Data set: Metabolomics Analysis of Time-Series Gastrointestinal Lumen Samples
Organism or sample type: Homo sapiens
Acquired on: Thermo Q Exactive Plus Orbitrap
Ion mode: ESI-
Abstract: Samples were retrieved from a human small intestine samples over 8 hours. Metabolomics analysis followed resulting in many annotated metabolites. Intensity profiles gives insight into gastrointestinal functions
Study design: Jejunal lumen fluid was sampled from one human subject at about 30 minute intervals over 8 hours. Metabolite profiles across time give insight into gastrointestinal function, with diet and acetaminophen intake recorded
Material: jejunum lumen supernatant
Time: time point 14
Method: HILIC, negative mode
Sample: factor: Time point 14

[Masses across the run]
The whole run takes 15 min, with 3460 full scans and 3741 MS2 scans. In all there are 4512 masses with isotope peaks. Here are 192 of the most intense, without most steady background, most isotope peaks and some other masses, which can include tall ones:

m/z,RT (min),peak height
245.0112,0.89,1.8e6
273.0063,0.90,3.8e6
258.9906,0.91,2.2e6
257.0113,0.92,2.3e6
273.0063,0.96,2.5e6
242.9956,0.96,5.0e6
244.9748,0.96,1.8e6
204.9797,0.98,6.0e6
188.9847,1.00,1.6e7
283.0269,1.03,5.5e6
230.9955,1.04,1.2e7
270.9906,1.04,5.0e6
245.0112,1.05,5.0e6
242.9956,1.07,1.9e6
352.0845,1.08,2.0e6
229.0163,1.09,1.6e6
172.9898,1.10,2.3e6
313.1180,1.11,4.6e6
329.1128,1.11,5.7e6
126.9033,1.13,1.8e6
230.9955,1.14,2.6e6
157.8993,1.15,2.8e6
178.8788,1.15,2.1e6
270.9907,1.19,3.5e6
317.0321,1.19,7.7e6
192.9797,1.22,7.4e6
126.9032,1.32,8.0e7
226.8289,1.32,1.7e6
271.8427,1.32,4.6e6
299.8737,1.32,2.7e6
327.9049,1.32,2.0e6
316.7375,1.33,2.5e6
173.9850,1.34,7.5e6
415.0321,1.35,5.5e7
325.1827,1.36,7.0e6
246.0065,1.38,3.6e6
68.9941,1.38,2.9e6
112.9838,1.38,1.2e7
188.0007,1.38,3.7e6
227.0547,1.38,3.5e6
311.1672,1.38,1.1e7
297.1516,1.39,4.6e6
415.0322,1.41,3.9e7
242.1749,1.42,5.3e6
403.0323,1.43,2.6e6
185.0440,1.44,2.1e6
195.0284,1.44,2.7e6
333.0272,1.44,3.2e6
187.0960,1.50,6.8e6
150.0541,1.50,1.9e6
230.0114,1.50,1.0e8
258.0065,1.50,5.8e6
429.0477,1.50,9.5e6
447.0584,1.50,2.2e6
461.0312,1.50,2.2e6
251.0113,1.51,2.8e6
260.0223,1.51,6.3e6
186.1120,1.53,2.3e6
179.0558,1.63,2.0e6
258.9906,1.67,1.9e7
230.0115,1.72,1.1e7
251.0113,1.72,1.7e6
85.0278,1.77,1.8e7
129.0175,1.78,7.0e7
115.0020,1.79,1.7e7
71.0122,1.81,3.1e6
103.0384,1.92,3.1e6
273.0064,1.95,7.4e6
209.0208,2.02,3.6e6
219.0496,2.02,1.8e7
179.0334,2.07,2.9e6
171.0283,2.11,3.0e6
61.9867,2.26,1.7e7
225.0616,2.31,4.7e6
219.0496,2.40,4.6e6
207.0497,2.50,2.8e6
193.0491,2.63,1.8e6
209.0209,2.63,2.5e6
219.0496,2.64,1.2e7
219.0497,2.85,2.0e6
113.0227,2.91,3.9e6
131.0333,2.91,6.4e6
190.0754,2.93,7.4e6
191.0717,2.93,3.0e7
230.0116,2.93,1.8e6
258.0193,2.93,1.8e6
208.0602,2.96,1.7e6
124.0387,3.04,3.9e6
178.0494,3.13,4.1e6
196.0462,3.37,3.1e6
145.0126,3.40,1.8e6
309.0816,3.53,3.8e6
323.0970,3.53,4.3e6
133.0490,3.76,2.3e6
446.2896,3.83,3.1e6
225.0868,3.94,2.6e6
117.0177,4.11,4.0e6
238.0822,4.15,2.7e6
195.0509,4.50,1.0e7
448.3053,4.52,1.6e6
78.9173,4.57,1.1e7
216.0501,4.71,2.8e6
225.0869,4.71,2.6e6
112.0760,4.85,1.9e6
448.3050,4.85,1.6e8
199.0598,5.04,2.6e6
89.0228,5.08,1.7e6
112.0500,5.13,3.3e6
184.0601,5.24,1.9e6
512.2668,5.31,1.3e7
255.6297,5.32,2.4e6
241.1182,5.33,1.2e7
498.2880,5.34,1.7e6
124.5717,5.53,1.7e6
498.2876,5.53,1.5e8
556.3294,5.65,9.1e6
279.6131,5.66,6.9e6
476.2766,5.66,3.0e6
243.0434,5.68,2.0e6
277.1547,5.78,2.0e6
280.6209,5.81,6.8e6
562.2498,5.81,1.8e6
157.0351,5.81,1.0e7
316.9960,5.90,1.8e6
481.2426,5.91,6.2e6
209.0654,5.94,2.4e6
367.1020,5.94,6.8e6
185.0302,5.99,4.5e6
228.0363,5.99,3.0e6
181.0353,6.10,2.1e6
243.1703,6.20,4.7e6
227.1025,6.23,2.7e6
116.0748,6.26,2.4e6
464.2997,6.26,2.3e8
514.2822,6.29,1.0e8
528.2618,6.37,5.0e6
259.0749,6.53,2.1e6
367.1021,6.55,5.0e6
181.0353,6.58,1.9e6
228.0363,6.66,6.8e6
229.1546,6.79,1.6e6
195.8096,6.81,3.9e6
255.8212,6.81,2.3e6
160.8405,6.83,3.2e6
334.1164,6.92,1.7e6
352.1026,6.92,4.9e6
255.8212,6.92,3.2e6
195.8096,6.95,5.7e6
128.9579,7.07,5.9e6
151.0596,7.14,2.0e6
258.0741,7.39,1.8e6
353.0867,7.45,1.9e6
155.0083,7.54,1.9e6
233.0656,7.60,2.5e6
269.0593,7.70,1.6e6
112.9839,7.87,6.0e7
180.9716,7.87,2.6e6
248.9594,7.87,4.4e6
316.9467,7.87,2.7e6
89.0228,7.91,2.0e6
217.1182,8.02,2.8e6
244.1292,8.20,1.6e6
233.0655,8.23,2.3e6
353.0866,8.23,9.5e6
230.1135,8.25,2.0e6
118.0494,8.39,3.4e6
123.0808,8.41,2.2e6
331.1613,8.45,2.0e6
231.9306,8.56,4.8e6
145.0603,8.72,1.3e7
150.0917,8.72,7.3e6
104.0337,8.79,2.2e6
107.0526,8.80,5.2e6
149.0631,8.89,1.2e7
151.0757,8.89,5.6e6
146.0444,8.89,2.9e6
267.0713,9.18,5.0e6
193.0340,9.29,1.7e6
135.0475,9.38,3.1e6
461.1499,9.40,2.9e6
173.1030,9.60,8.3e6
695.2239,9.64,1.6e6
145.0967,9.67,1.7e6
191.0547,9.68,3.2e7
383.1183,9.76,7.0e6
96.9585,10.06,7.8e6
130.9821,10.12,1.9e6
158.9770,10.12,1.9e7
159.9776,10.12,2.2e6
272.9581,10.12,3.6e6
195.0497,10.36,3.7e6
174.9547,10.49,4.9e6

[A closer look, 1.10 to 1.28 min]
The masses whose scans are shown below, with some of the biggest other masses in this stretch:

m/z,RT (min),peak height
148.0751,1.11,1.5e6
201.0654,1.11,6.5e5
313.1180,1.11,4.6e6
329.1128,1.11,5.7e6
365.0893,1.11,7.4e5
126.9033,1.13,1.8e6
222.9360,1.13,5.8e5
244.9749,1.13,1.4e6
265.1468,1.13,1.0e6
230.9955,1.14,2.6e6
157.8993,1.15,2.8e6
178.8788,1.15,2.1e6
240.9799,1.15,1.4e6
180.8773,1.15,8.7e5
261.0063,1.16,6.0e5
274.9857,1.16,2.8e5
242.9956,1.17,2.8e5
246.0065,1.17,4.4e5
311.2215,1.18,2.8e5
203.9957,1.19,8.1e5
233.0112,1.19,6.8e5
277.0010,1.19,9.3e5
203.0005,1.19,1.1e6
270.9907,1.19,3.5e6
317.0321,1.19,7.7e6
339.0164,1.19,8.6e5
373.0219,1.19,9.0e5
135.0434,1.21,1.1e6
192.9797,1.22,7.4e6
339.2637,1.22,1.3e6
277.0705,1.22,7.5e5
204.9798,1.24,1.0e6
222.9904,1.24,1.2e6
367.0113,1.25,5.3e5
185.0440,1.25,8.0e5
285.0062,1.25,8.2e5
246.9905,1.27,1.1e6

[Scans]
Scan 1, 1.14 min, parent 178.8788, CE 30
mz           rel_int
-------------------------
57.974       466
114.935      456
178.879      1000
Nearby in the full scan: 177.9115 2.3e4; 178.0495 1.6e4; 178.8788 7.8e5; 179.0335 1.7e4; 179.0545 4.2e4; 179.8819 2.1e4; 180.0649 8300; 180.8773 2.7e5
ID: Reads as inorganic or metal-containing ion. This scan alone may not settle the call. Estimated probability 0.74.

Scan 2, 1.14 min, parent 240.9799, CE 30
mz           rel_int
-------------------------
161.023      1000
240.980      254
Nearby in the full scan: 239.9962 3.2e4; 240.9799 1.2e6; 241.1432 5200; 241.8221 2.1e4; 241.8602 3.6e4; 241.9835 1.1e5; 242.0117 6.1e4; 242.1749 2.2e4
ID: Tentatively Umbelliferone sulfate, O=c1ccc2ccc(OS(=O)(=O)O)cc2o1 or a related isomer (C9H6O6S, [M-H]-). Estimated probability 0.53.
Chance of each structure for C9H6O6S [M-H]-: 43% Umbelliferone sulfate, O=c1ccc2ccc(OS(=O)(=O)O)cc2o1; 57% not listed
Fragment ions: 161.023 C9H5O3- (loss of SO3); 240.980 C9H5O6S- (precursor)

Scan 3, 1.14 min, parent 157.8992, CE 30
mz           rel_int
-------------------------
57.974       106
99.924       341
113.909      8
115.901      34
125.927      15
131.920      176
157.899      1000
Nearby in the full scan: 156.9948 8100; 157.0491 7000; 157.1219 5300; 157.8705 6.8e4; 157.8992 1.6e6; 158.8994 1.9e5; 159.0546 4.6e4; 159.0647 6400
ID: Reads as inorganic or metal-containing ion. Estimated probability 0.80.

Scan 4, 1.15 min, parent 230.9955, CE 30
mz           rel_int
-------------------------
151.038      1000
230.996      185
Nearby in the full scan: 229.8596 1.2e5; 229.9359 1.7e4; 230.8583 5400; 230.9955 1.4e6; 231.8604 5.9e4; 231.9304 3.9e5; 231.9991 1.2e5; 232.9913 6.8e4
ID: Ion C8H7O6S-, likely [M-H]- of C8H8O6S; structure open. Estimated probability 1.00.
Fragment ions: 151.038 C8H7O3- (loss of SO3); 230.996 C8H7O6S- (precursor)

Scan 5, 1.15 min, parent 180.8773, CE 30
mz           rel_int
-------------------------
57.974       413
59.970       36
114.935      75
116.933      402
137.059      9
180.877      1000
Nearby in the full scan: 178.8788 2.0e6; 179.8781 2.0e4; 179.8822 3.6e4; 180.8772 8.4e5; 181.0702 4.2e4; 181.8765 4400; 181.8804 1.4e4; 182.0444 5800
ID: Reads as inorganic or metal-containing ion. Estimated probability 0.80.

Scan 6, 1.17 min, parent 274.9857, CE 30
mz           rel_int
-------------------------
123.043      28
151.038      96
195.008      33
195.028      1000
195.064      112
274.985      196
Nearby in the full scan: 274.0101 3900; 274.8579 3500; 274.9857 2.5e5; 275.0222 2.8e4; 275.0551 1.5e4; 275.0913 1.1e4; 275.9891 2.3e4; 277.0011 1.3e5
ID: Ion C9H7O8S-, likely [M-H]- of C9H8O8S; structure open. Estimated probability 1.00.
Chance of each structure for C9H8O8S [M-H]-: 13% 3-[4-hydroxy-3-(sulfooxy)phenyl]-2-oxopropanoic acid, O=C(O)C(=O)Cc1ccc(O)c(OS(=O)(=O)O)c1; 3% 3-(4,5-dihydroxy-2-sulfooxyphenyl)prop-2-enoic acid, O=C(O)C=Cc1cc(O)c(O)cc1OS(=O)(=O)O; 84% not listed
Fragment ions: 151.038 C8H7O3-; 195.028 C9H7O5- (loss of SO3); 274.985 C9H7O8S- (precursor)

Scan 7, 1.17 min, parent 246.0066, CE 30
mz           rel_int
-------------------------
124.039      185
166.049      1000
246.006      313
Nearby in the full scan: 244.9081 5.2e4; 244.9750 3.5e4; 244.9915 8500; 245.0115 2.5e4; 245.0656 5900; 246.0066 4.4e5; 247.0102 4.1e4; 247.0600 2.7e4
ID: Ion C8H8NO6S-, likely [M-H]- of C8H9NO6S; structure open. Estimated probability 1.00. Class: Organic sulfuric acids and derivatives.
Fragment ions: 124.039 C6H6NO2-; 166.049 C8H8NO3- (loss of SO3); 246.006 C8H8NO6S- (precursor)

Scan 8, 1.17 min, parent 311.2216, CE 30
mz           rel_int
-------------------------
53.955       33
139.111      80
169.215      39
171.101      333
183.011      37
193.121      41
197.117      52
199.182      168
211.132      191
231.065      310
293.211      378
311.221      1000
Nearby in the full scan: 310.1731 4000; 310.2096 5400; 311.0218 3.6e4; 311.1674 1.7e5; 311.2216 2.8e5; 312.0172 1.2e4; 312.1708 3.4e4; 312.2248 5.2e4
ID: Ion C18H31O4-, likely [M-H]- of C18H32O4; structure open. Estimated probability 0.94. Class: Fatty Acyls.
Fragment ions: 139.111 C9H15O-; 171.101 C9H15O3-; 193.121 C12H17O2-; 197.117 C11H17O3-; 211.132 C12H19O3-; 293.211 C18H29O3- (loss of H2O); 311.221 C18H31O4- (precursor)

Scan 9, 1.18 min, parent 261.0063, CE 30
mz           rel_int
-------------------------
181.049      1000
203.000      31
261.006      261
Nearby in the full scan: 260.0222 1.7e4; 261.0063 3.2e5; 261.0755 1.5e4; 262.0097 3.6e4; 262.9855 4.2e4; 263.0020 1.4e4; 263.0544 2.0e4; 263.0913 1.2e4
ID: Ion C9H9O7S-, likely [M-H]- of C9H10O7S; structure open. Estimated probability 0.90.
Chance of each structure for C9H10O7S [M-H]-: 12% Dihydro caffeic acid 3-O-sulfate, O=C(O)CCc1ccc(O)c(OS(=O)(=O)O)c1; 3% (2-acetyl-3-hydroxy-5-methoxyphenyl) hydrogen sulfate, COc1cc(O)c(C(C)=O)c(OS(=O)(=O)O)c1; 85% not listed
Fragment ions: 181.049 C9H9O4- (loss of SO3); 261.006 C9H9O7S- (precursor)

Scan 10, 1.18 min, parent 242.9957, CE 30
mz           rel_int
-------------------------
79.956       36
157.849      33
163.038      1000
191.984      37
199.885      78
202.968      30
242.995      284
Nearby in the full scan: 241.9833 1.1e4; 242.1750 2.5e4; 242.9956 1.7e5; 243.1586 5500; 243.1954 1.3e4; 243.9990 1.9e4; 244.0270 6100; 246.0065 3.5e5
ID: Ion C9H7O6S-, likely [M-H]- of C9H8O6S; structure open. Estimated probability 0.90.
Chance of each structure for C9H8O6S [M-H]-: 22% O=C1OC(=O)C2C3C=CC(C12)C3S(=O)(=O)O; 10% 4-Hydroxycinnamic acid sulfate, O=C(O)C=Cc1ccc(OS(=O)(=O)O)cc1; 68% not listed
Fragment ions: 163.038 C9H7O3- (loss of SO3); 242.995 C9H7O6S- (precursor)

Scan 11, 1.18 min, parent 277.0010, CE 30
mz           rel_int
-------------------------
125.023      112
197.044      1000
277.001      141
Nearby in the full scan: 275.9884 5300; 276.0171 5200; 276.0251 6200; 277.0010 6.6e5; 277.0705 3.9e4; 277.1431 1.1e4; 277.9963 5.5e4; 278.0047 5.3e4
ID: The ion is C9H9O8S-. Estimated probability 0.99.
Fragment ions: 125.023 C6H5O3-; 197.044 C9H9O5- (loss of SO3); 277.001 C9H9O8S- (precursor)

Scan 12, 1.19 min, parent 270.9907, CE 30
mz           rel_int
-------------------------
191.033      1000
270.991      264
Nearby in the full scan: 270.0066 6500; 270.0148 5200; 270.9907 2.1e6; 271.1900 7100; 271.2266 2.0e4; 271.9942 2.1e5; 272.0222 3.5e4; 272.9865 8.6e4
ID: The ion is C10H7O7S-. This scan alone may not settle the call. Estimated probability 0.94.
Fragment ions: 191.033 C10H7O4- (loss of SO3); 270.991 C10H7O7S- (precursor)

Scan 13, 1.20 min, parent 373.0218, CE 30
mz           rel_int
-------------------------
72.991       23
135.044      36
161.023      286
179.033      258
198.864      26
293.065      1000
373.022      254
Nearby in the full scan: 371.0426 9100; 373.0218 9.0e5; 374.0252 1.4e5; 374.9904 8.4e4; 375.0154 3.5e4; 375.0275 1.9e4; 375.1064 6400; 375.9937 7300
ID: Ion C14H13O10S-, likely [M-H]- of C14H14O10S; structure open. Estimated probability 0.99. Class: Cinnamic acids and derivatives.
Fragment ions: 161.023 C9H5O3-; 179.033 C9H7O4-; 293.065 C14H13O7- (loss of SO3); 373.022 C14H13O10S- (precursor)

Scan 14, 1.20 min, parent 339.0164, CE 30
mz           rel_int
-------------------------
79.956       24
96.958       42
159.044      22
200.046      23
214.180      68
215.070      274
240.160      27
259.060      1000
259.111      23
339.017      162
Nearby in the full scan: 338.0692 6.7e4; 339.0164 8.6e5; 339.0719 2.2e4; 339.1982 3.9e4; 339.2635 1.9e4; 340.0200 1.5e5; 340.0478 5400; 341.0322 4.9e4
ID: The ion is C12H12NaO8S-. This ion alone may not settle the call.

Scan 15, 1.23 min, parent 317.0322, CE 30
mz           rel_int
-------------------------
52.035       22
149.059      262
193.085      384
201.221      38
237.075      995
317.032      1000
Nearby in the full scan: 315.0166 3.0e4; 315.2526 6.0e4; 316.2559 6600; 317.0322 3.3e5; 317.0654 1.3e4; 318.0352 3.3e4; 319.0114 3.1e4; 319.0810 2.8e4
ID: Ion C12H13O8S-, likely [M-H]- of C12H14O8S; structure open. Estimated probability 0.99.
Fragment ions: 149.059 C9H9O2-; 193.085 C11H13O3-; 237.075 C12H13O5- (loss of SO3); 317.032 C12H13O8S- (precursor)

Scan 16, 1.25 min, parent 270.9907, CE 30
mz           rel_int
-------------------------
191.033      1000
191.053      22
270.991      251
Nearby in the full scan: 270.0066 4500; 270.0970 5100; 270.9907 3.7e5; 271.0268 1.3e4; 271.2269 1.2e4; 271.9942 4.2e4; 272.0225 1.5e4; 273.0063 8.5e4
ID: The ion is C10H7O7S-. Estimated probability 0.97.
Fragment ions: 191.033 C10H7O4- (loss of SO3); 270.991 C10H7O7S- (precursor)

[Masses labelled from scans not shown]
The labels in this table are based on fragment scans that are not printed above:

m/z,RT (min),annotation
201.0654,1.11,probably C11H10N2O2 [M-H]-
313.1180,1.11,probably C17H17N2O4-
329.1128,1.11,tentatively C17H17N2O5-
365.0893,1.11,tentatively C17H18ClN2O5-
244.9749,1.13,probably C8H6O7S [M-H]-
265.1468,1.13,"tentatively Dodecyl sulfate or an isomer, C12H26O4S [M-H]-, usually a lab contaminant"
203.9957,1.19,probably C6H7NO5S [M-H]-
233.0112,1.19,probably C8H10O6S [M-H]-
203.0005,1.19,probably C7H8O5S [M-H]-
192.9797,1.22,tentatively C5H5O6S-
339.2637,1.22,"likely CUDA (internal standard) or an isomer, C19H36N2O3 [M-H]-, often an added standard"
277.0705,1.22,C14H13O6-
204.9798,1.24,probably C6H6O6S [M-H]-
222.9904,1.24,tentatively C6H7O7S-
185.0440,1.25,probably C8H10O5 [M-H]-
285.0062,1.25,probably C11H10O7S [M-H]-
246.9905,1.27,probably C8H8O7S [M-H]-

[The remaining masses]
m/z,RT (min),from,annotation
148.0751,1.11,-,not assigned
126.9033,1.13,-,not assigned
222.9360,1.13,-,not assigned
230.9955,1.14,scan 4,probably C8H8O6S [M-H]-
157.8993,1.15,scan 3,probably an inorganic or metal-containing ion
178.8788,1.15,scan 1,probably an inorganic or metal-containing ion
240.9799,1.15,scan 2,"tentatively Umbelliferone sulfate or an isomer, C9H6O6S [M-H]-"
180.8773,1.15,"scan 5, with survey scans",probably an isotope peak of 178.8788
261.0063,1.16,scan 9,probably C9H10O7S [M-H]-
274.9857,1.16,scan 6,probably C9H8O8S [M-H]-
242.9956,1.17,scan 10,probably C9H8O6S [M-H]-
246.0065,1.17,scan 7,probably C8H9NO6S [M-H]-
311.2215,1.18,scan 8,probably C18H32O4 [M-H]-
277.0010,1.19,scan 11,C9H9O8S-
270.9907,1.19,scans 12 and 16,probably C10H7O7S-
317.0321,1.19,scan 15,probably C12H14O8S [M-H]-
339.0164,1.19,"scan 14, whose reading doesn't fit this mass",not assigned
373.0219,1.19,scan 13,probably C14H14O10S [M-H]-
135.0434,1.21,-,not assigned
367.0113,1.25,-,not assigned